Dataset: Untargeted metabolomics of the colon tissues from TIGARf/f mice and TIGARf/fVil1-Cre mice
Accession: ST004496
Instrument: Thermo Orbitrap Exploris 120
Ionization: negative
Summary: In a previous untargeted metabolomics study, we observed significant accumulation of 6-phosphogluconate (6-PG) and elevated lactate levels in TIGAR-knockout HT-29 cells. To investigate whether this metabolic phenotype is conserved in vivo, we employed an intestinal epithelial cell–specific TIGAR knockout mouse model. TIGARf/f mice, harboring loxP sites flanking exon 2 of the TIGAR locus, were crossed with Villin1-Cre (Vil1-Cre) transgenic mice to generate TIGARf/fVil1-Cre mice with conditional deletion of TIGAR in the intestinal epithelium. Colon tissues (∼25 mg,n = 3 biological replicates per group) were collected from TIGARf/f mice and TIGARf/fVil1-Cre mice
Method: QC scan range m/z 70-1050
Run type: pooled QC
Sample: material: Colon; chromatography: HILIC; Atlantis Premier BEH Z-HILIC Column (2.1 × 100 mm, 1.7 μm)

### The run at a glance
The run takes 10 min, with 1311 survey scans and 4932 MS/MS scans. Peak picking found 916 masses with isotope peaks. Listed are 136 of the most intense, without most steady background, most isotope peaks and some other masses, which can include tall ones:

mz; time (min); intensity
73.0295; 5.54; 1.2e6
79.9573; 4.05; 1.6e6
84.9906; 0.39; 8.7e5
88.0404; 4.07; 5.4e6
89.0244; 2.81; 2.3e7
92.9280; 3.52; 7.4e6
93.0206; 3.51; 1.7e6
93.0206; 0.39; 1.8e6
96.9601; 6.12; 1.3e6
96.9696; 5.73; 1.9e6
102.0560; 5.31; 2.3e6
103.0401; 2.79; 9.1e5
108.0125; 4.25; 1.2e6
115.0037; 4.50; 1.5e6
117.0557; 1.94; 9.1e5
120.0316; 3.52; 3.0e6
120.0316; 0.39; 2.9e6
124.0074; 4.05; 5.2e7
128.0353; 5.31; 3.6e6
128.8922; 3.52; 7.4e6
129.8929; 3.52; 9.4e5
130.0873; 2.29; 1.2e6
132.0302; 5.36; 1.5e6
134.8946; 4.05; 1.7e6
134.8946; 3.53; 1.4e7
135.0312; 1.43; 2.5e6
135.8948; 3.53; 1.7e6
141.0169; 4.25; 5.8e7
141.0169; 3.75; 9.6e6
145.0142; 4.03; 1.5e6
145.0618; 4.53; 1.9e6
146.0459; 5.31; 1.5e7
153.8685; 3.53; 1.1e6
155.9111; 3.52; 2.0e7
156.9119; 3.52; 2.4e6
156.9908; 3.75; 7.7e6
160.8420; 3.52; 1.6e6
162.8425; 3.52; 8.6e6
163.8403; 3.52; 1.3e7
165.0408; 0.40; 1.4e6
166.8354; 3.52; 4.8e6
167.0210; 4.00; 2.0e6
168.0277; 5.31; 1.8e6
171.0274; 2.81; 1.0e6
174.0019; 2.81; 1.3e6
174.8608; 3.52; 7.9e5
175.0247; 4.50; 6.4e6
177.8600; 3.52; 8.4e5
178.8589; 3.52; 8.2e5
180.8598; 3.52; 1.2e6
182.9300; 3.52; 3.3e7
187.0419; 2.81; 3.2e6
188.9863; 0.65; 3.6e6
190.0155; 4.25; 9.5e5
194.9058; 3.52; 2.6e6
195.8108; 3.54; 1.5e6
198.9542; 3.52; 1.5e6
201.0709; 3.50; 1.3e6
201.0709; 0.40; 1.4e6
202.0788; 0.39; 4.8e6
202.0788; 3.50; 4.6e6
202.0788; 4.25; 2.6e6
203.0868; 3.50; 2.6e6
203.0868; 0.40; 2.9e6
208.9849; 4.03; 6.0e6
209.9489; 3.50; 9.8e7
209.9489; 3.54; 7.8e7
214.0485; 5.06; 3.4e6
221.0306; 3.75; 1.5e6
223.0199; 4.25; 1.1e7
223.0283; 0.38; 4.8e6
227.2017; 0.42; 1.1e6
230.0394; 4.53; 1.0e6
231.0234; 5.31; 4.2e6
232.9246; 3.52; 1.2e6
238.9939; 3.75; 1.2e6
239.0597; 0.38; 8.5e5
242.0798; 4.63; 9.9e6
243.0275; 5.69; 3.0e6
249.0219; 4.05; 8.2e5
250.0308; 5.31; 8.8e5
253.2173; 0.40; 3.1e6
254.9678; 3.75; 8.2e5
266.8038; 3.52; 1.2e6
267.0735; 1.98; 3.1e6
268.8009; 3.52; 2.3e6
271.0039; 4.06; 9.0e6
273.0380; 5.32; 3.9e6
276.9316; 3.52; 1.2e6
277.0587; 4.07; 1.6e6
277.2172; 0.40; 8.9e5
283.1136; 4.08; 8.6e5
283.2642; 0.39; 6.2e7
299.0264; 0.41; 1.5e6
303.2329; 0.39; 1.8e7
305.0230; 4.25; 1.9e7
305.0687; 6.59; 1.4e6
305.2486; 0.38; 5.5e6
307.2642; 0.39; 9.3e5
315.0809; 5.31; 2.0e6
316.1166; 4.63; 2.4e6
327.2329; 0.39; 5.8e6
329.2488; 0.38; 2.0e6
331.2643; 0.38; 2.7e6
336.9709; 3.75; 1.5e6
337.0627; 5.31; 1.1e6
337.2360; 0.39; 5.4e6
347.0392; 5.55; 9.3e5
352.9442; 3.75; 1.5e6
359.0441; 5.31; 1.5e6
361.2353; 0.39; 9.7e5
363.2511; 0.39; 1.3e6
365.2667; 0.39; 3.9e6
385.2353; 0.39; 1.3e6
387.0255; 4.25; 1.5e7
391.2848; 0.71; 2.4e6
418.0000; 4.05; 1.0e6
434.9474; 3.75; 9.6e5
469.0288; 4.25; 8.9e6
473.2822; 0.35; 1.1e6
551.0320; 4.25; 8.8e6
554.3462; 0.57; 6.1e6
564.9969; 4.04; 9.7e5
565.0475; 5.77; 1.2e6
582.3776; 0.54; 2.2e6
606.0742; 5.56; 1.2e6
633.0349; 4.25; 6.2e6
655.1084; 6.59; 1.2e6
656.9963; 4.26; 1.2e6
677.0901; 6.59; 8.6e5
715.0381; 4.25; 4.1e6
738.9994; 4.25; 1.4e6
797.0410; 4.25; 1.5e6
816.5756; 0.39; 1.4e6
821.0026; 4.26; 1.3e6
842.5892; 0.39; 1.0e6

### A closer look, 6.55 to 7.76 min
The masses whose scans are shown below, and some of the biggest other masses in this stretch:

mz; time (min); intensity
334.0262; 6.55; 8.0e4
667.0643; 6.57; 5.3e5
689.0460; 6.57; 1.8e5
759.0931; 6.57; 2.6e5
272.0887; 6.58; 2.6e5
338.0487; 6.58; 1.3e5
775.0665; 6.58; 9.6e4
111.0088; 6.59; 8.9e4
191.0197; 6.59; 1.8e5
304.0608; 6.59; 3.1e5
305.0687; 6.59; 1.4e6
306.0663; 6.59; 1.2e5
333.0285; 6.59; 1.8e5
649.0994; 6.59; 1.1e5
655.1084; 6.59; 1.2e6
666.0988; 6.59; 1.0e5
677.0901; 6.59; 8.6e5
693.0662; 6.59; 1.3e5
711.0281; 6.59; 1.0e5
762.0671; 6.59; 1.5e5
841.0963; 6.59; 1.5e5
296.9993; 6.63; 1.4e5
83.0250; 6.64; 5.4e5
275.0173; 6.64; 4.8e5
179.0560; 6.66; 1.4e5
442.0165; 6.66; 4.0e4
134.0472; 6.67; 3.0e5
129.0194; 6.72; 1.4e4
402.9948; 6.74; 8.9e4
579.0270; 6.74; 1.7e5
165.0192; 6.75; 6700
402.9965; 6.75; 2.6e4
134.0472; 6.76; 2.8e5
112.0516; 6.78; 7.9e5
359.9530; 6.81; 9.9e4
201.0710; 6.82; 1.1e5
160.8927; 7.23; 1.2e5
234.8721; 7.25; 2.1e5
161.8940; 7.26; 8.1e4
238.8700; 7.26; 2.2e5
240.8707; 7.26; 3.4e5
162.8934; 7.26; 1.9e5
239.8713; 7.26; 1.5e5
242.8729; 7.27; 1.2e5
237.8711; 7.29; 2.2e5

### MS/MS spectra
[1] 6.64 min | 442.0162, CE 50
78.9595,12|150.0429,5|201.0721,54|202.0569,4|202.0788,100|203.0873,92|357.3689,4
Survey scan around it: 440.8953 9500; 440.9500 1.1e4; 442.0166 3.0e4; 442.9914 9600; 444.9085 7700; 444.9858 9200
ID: Probably not a sample metabolite as such: copper adduct ion, CuC14H19O12-. (p = 0.54)

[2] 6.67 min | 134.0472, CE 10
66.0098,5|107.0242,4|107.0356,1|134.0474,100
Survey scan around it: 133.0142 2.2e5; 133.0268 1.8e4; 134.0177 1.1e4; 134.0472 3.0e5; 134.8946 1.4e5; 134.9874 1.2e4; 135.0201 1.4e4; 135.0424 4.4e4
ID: The ion is C5H4N5-. (p = 1.00)

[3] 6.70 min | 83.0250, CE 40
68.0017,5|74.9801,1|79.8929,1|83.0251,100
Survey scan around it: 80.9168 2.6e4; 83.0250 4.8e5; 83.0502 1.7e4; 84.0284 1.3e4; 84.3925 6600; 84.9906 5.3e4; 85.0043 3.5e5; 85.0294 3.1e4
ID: Likely formula C3H4N2O ([M-H]-, ion C3H3N2O-). (p = 0.91)

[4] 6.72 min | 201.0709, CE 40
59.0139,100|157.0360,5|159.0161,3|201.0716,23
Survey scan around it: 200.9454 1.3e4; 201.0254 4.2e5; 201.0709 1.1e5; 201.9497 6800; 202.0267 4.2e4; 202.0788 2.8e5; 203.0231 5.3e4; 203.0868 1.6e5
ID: The ion is C8H15N2P2-. May be an in-source fragment. Much of the strong signal is not assigned to this ion. The spectrum may be mixed.

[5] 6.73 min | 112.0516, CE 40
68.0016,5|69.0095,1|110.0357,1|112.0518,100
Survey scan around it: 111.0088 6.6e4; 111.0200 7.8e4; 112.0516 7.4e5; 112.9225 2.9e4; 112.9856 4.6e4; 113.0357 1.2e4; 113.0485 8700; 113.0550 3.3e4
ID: Likely formula C4H7N3O ([M-H]-, ion C4H6N3O-). (p = 0.99).
Candidates for C4H7N3O [M-H]-, with the chance of each: Creatinine, CN1CC(=O)NC1=N (0.16); 3-cyano-1,1-dimethylurea, CN(C)C(=O)NC#N (0.16); not listed (0.68)

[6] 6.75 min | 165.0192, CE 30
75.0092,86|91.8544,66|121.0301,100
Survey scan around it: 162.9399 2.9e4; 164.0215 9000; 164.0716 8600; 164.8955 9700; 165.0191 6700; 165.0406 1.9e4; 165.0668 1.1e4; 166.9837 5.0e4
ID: Neutral losses: CO2 to 121.0301. Likely formula C8H6O4 ([M-H]-, ion C8H5O4-). The spectrum may be mixed.

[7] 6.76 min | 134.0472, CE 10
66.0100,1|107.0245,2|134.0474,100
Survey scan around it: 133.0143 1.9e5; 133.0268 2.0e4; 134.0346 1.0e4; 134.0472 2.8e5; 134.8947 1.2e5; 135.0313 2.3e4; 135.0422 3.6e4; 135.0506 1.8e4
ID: The ion is C5H4N5-. (p = 1.00)

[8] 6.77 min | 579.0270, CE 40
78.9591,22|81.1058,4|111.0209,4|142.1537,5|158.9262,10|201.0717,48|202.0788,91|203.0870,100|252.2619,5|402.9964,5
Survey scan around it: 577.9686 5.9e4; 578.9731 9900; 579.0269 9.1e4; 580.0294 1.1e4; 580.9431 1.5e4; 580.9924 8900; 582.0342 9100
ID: Fragments: 402.9964 C9H13N2O12P2-, 78.9591 O3P-. Likely formula C15H22N2O18P2 ([M-H]-, ion C15H21N2O18P2-). (p = 0.99) Likely class: Pyrimidine nucleotides.

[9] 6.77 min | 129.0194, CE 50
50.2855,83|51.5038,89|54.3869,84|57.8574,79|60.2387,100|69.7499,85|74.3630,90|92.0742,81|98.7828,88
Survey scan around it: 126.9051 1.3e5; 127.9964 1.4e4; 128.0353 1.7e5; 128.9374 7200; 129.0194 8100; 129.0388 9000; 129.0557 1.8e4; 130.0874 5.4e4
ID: Ion formula probably C5H5O4-. A better scan would help confirm this. Much of the strong signal is not assigned to this ion. The spectrum may be mixed.

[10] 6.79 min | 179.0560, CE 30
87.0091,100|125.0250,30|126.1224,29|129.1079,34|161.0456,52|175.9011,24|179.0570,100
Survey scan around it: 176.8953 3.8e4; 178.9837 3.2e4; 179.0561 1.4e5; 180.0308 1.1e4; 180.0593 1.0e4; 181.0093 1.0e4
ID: Fragment formulas: 161.0456 C6H9O5-, 125.0250 C6H5O3-, 87.0091 C3H3O3-. Likely formula C6H12O6 ([M-H]-, ion C6H11O6-). (p = 0.95).
Candidates for C6H12O6 [M-H]-, with the chance of each: myo-Inositol, OC1C(O)C(O)C(O)C(O)C1O (0.34); not listed (0.66)

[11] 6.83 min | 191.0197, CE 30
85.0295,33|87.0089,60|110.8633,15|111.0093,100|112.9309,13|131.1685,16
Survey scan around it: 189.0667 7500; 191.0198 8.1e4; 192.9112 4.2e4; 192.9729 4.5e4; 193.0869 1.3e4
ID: Assigned ions: 111.0093 C5H3O3-, 87.0089 C3H3O3-, 85.0295 C4H5O2-. Best structure, with high confidence: Citric acid, O=C(O)CC(O)(CC(=O)O)C(=O)O (C6H8O7, [M-H]-). (p = 0.92). Likely class: Carboxylic acids and derivatives.
Candidates for C6H8O7 [M-H]-, with the chance of each: Citric acid, O=C(O)CC(O)(CC(=O)O)C(=O)O (0.92); not listed (0.08)

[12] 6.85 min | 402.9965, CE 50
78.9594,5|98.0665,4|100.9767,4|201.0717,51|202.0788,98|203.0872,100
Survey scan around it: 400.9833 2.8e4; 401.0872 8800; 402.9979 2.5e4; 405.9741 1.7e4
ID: Ranked ion formulas (unconfirmed): C17H13BrClN4O-, score 0.47; C20H13Cl2O3S-, score 0.37.

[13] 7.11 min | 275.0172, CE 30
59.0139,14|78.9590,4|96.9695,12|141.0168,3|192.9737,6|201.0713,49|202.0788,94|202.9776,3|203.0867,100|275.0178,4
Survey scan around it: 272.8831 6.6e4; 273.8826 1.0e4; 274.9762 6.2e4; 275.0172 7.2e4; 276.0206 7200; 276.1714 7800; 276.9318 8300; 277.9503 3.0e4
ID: Assigned product ions: 96.9695 H2O4P-, 78.9590 O3P-, 59.0139 C2H3O2-. The ion is C6H12O10P-. Much of the strong signal is not assigned to this ion.

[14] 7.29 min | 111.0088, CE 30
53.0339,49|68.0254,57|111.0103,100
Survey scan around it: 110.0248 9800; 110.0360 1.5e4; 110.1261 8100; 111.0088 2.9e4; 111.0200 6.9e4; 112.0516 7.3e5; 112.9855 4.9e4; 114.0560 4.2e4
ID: The ion is C5H3O3-. A better scan would help confirm this. The spectrum may be mixed.

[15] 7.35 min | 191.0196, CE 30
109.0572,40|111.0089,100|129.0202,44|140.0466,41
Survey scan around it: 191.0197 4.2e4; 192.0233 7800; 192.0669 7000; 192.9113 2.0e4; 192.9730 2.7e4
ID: Assigned product ions: 129.0202 C5H5O4-, 111.0089 C5H3O3-. Tentatively Citric acid, O=C(O)CC(O)(CC(=O)O)C(=O)O or a related isomer (C6H8O7, [M-H]-). (p = 0.53).
Candidates for C6H8O7 [M-H]-, with the chance of each: Citric acid, O=C(O)CC(O)(CC(=O)O)C(=O)O (0.37); 2-(dioxiran-3-ylmethyl)-2-hydroxybutanedioic acid, O=C(O)CC(O)(CC1OO1)C(=O)O (0.05); 4,5-dehydro-glucuronic acid, O=C(O)C1=C(O)C(O)C(O)C(O)O1 (0.04); not listed (0.54)

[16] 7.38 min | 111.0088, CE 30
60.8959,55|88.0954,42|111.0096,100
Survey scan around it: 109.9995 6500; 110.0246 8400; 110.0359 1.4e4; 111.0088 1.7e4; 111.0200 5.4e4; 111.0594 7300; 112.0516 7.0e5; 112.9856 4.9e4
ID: The ion is C5H3O3-. A better scan would help confirm this. The spectrum may be mixed.

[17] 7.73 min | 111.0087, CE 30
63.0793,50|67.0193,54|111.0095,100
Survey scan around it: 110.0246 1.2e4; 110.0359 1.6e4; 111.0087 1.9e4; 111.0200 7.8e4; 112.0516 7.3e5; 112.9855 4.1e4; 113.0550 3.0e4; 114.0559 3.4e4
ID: The ion is C5H3O3-. May be an in-source fragment. (p = 0.98)

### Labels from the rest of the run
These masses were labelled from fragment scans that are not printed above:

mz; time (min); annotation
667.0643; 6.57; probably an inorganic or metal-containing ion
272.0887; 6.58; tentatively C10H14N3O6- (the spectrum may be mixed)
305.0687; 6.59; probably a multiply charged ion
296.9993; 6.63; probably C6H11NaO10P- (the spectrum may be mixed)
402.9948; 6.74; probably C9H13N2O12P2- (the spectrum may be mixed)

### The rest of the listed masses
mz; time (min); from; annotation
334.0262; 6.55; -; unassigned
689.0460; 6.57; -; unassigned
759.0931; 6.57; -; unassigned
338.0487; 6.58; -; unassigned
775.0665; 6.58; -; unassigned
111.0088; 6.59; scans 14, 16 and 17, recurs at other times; probably C5H3O3- (the spectrum may be mixed) (perhaps background, or a peak's tail)
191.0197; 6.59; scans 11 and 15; Citric acid, C6H8O7 [M-H]-
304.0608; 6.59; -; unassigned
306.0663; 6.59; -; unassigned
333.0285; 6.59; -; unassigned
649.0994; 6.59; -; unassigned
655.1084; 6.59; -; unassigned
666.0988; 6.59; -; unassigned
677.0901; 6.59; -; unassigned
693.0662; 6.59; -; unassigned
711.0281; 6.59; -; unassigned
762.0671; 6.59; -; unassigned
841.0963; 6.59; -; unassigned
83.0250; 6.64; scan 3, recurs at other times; probably C3H4N2O [M-H]- (perhaps background, or a peak's tail)
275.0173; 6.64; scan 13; probably C6H12O10P- (the spectrum may be mixed)
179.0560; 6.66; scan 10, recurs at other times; probably C6H12O6 [M-H]- (perhaps background, or a peak's tail)
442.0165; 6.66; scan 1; probably a copper adduct ion
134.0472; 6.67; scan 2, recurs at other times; C5H4N5- (perhaps background, or a peak's tail)
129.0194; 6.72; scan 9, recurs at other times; tentatively C5H5O4- (the spectrum may be mixed) (perhaps background, or a peak's tail)
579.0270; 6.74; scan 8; probably C15H22N2O18P2 [M-H]-
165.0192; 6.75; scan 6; probably C8H6O4 [M-H]- (the spectrum may be mixed)
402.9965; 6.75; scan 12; unassigned
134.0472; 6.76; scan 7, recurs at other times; C5H4N5- (perhaps background, or a peak's tail)
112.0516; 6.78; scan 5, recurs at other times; probably C4H7N3O [M-H]- (perhaps background, or a peak's tail)
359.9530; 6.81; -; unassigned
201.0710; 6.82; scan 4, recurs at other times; probably C8H15N2P2- (the spectrum may be mixed) (perhaps background, or a peak's tail)
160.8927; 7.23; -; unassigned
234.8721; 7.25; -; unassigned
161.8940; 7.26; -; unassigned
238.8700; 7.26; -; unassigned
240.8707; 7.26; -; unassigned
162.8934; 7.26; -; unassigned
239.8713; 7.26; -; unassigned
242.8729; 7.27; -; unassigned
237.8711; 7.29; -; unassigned